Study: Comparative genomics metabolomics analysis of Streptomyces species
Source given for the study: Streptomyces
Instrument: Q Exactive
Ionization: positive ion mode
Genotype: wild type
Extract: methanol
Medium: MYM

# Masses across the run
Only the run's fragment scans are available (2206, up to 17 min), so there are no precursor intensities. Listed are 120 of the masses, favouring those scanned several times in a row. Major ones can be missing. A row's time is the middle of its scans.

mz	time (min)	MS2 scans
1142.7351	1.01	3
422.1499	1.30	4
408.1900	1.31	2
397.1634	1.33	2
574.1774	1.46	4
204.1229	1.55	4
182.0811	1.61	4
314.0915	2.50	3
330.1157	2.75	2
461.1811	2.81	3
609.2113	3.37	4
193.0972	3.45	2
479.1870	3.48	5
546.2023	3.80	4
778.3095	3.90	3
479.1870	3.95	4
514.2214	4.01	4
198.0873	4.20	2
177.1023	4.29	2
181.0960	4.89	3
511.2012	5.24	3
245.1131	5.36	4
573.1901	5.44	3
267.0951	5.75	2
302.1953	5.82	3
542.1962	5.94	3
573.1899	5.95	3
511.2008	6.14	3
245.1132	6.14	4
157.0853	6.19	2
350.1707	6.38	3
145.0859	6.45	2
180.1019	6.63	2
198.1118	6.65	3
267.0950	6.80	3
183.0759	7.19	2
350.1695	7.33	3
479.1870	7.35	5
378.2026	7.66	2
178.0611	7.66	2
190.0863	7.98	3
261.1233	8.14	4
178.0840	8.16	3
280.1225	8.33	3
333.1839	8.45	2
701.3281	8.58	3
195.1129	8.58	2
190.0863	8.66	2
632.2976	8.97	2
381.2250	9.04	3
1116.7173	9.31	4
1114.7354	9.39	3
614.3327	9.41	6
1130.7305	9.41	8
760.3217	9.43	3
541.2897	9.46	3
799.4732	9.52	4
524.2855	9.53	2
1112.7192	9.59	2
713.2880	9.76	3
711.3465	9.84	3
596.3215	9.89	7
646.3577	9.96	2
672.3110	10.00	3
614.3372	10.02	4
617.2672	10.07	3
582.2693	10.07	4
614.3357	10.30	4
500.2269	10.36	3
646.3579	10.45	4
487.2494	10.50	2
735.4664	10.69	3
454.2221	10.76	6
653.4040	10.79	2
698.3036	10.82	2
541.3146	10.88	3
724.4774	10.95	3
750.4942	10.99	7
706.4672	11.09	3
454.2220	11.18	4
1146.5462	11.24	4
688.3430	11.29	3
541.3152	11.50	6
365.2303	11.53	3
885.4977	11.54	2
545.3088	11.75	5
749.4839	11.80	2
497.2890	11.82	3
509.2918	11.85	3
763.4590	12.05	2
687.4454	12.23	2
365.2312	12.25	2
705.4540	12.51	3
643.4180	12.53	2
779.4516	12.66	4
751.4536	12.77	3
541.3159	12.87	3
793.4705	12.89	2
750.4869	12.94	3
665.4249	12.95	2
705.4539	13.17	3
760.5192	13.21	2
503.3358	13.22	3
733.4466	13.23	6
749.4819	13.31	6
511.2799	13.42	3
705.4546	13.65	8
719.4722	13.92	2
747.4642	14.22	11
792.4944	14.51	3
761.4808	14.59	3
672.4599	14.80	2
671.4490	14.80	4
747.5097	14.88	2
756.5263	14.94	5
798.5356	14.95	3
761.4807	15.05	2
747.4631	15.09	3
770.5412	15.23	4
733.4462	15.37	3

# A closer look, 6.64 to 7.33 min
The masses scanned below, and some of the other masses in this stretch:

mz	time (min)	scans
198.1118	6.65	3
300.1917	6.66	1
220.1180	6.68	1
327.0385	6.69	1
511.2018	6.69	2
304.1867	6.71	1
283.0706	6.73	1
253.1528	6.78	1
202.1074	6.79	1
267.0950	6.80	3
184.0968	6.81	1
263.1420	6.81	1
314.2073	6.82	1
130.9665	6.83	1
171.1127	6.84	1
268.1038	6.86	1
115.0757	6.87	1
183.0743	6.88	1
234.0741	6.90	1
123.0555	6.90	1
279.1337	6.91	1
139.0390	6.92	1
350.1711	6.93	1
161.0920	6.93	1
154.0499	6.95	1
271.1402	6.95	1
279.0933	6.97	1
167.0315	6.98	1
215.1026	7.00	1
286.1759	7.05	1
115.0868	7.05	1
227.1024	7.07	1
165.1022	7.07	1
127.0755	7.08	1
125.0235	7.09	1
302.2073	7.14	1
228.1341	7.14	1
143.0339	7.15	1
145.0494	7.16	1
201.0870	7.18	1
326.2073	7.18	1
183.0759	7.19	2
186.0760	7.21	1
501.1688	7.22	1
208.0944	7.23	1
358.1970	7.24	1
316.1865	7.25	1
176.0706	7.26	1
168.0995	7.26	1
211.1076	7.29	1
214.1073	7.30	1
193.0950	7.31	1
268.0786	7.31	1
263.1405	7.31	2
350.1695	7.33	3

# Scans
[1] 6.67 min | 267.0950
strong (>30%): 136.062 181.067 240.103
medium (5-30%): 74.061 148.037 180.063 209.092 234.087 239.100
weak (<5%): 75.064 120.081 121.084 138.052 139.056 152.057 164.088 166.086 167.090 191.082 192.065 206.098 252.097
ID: Likely formula C10H16N2O5 ([M+Na]+, ion C10H16N2NaO5+). This ion alone may not settle the call. (p = 0.76)

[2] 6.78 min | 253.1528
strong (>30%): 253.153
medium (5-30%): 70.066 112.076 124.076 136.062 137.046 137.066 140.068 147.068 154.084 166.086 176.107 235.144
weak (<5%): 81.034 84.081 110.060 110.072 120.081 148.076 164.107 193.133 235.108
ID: By mass alone: 136.062 C5H6N5+, 124.076 C7H10NO+, 120.081 C8H10N+, 112.076 C6H10NO+, 84.081 C5H10N+.

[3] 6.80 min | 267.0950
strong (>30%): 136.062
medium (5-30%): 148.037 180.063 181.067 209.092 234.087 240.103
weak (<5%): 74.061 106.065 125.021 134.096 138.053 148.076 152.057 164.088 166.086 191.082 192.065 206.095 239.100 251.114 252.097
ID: The ion is C10H16N2NaO5+. This ion alone may not settle the call.

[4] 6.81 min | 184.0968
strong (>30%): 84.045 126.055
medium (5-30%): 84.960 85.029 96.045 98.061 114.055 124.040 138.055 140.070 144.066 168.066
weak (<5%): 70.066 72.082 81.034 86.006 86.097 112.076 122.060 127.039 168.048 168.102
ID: The ion is C9H14NO3+. (p = 0.99)

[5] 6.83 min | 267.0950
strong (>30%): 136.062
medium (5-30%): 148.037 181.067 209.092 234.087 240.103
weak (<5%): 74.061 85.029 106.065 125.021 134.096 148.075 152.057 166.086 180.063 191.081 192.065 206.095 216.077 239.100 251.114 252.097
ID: Likely formula C10H16N2O5 ([M+Na]+, ion C10H16N2NaO5+). This ion alone may not settle the call. (p = 0.86)

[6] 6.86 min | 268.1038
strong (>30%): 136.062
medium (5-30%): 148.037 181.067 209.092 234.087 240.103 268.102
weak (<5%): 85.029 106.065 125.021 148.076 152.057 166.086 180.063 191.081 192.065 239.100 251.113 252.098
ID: Mass differences fit C5H8O4 to 136.062. By mass alone: 136.062 C5H6N5+. Ranked ion formulas (unconfirmed): C10H14N5O4+, score 0.93. The first would be C10H13N5O4 as [M+H]+.

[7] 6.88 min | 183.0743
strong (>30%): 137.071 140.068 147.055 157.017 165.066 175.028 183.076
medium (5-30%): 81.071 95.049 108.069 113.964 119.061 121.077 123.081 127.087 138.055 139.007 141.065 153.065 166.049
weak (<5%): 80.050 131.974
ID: Mass differences fit HNCO to 140.068. Likely formula C8H10N2O3 ([M+H]+, ion C8H11N2O3+). (p = 0.85)

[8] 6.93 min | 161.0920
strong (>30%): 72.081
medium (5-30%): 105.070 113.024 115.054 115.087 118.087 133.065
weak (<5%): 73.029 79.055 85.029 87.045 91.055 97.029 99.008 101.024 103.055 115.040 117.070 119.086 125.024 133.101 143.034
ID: Mass differences fit HNCO to 118.087, CH2O2 to 115.087. Tentatively N-carbamoyl-valine, CC(C)C(NC(N)=O)C(=O)O (C6H12N2O3, [M+H]+). (p = 0.61). Likely class: Carboxylic acids and derivatives.
Possible structures for C6H12N2O3 [M+H]+ (probability):
  N-carbamoyl-valine, CC(C)C(NC(N)=O)C(=O)O 61%
  not listed 39%

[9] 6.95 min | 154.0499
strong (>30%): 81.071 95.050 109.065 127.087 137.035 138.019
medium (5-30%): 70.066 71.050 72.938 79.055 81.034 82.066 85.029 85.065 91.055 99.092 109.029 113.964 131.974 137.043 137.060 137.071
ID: Likely formula C7H7NO3 ([M+H]+, ion C7H8NO3+). Much of the strong signal is not assigned to this ion.

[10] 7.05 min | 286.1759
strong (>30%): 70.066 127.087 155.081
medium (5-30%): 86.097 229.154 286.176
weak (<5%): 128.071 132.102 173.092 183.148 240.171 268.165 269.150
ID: Likely formula C13H23N3O4 ([M+H]+, ion C13H24N3O4+). (p = 0.98).
Possible structures for C13H23N3O4 [M+H]+ (probability):
  Gly-Pro-Ile, CCC(C)C(NC(=O)C1CCCN1C(=O)CN)C(=O)O 16%
  Gly-Pro-Leu, CC(C)CC(NC(=O)C1CCCN1C(=O)CN)C(=O)O 10%
  not listed 74%

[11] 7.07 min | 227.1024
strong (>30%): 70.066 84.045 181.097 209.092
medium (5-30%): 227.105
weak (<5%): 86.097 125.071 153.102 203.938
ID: Likely formula C10H14N2O4 ([M+H]+, ion C10H15N2O4+). (p = 0.97).
Possible structures for C10H14N2O4 [M+H]+ (probability):
  Cyclo(Pro-Glu), O=C(O)CCC1NC(=O)C2CCCN2C1=O 58%
  CC(C(=O)O)N1CC(=O)N2CCCC2C1=O 4%
  not listed 38%

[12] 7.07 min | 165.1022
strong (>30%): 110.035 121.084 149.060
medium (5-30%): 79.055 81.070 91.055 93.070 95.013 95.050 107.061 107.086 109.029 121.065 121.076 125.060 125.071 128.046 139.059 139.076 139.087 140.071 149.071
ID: The ion is C9H13N2O+. This scan alone may not settle the call. Much of the strong signal is not assigned to this ion.

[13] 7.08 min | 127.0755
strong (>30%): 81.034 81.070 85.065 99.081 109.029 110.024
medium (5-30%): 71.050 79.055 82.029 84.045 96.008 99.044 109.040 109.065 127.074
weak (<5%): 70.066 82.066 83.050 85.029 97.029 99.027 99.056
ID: Mass differences fit CO to 99.081, C2H2O to 85.065, CH2O2 to 81.070, C2H6O to 81.034. Likely formula C7H10O2 ([M+H]+, ion C7H11O2+). This scan alone may not settle the call. (p = 0.72).
Possible structures for C7H10O2 [M+H]+ (probability):
  2-(Ethoxymethyl)furan, CCOCc1ccco1 27%
  6-heptynoic acid, C#CCCCCC(=O)O 7%
  3-propylcyclobutane-1,2-dione, CCCC1CC(=O)C1=O 3%
  not listed 63%

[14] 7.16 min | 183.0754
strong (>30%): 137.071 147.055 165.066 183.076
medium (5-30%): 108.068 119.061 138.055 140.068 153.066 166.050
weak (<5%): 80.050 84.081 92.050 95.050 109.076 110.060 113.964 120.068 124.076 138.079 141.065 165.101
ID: Mass differences fit H2O to 165.066, 2 H2O to 147.055, CH3NO to 138.055, CH2O2 to 137.071. Likely formula C8H10N2O3 ([M+H]+, ion C8H11N2O3+). (p = 0.86)

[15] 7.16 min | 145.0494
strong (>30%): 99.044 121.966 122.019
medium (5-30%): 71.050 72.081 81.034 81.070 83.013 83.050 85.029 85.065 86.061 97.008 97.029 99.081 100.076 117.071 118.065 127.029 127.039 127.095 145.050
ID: The ion is C6H9O4+. Possibly formed in the source. (p = 1.00)

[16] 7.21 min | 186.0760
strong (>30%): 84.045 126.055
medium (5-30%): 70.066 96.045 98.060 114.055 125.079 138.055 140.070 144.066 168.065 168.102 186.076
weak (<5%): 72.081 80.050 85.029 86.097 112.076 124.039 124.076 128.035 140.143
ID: The ion is C8H12NO4+. (p = 1.00)

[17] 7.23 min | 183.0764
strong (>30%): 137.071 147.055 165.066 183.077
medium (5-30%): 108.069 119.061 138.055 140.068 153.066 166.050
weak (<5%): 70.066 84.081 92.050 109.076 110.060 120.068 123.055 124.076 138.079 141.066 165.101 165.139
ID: Ion formula probably C8H11N2O3+. This ion alone may not settle the call. (p = 0.56)

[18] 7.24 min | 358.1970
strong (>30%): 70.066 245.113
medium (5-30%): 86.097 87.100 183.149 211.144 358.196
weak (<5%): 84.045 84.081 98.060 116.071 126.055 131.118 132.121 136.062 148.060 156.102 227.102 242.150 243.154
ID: [M+H]+ of C16H27N3O6; a weak lead is Ile-Pro-Glu, CCC(C)C(N)C(=O)N1CCCC1C(=O)NC(CCC(=O)O)C(=O)O or something close to it. (p = 0.53).
Possible structures for C16H27N3O6 [M+H]+ (probability):
  Ile-Pro-Glu, CCC(C)C(N)C(=O)N1CCCC1C(=O)NC(CCC(=O)O)C(=O)O 13%
  Leu-Pro-Glu, CC(C)CC(N)C(=O)N1CCCC1C(=O)NC(CCC(=O)O)C(=O)O 10%
  not listed 77%

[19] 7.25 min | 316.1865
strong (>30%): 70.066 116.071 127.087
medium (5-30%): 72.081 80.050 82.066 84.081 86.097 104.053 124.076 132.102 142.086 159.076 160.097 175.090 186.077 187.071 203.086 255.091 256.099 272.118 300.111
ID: Likely formula C14H25N3O5 ([M+H]+, ion C14H26N3O5+). (p = 0.75)

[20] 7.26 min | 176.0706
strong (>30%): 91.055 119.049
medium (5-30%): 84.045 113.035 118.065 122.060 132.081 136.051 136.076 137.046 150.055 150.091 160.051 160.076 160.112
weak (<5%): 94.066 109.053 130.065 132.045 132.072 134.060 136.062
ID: The ion is C10H10NO2+. (p = 1.00)

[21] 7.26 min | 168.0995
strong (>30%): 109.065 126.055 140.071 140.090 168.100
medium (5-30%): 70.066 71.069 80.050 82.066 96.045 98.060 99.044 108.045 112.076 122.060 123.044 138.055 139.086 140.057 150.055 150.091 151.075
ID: The ion is C7H15NNaO2+. This ion alone may not settle the call.

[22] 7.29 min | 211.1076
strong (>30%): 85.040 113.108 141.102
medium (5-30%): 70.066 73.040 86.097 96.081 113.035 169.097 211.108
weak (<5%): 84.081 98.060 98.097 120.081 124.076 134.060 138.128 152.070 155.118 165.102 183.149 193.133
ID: The ion is C10H15N2O3+. (p = 0.99) Likely class: Carboxylic acids and derivatives.

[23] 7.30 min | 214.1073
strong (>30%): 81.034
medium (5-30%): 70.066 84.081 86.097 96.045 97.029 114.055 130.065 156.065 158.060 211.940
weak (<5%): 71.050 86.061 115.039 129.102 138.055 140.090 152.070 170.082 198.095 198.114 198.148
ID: Likely formula C10H15NO4 ([M+H]+, ion C10H16NO4+). (p = 0.72)

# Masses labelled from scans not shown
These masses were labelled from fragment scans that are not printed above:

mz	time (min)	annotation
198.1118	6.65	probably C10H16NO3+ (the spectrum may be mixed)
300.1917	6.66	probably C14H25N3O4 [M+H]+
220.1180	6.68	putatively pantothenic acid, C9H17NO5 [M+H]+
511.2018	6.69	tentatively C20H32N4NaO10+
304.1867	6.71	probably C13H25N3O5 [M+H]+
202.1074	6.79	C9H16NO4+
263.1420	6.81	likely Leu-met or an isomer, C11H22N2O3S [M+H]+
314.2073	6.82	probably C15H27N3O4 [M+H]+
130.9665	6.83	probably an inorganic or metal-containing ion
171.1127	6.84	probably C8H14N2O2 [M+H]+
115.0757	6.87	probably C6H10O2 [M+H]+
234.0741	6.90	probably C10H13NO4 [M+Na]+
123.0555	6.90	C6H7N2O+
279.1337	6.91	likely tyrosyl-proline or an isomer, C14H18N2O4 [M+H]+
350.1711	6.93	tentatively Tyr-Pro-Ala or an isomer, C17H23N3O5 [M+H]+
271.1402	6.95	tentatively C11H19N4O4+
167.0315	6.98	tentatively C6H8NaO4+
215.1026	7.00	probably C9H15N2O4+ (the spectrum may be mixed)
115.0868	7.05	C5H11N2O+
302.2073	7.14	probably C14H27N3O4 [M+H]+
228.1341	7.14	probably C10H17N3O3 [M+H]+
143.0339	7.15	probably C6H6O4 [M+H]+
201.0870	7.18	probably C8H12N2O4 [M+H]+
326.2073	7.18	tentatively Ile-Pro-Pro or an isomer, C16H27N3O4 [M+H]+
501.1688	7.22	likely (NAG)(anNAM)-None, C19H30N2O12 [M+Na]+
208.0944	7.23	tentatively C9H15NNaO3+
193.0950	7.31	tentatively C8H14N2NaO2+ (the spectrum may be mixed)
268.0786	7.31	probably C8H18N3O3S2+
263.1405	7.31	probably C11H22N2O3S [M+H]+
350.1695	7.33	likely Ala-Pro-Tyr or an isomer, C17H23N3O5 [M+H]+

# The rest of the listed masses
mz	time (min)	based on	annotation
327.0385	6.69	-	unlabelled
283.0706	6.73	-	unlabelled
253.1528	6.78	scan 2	unlabelled
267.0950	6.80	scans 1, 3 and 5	probably C10H16N2O5 [M+Na]+
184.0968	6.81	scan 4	C9H14NO3+
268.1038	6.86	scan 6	unlabelled
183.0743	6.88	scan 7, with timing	probably C8H10N2O3 [M+H]+, though it may just be [M+Na]+ of the molecule that gives 161.0920 (tentatively N-carbamoyl-valine)
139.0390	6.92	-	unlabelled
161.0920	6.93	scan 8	tentatively N-carbamoyl-valine, C6H12N2O3 [M+H]+
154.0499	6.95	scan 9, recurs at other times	probably C7H7NO3 [M+H]+ (the spectrum may be mixed) (perhaps background, or a peak's tail)
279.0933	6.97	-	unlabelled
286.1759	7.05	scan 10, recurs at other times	probably C13H23N3O4 [M+H]+ (perhaps background, or a peak's tail)
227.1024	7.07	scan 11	probably C10H14N2O4 [M+H]+
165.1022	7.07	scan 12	probably C9H13N2O+ (the spectrum may be mixed)
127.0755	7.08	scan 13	probably C7H10O2 [M+H]+
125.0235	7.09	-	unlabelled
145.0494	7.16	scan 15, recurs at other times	C6H9O4+ (perhaps background, or a peak's tail)
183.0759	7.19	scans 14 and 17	probably C8H10N2O3 [M+H]+
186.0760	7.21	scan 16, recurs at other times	C8H12NO4+ (perhaps background, or a peak's tail)
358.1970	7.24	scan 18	tentatively Ile-Pro-Glu or an isomer, C16H27N3O6 [M+H]+
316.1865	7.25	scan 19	probably C14H25N3O5 [M+H]+
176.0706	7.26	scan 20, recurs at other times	C10H10NO2+ (perhaps background, or a peak's tail)
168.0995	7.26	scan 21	probably C7H15NNaO2+
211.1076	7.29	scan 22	C10H15N2O3+
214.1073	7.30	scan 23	probably C10H15NO4 [M+H]+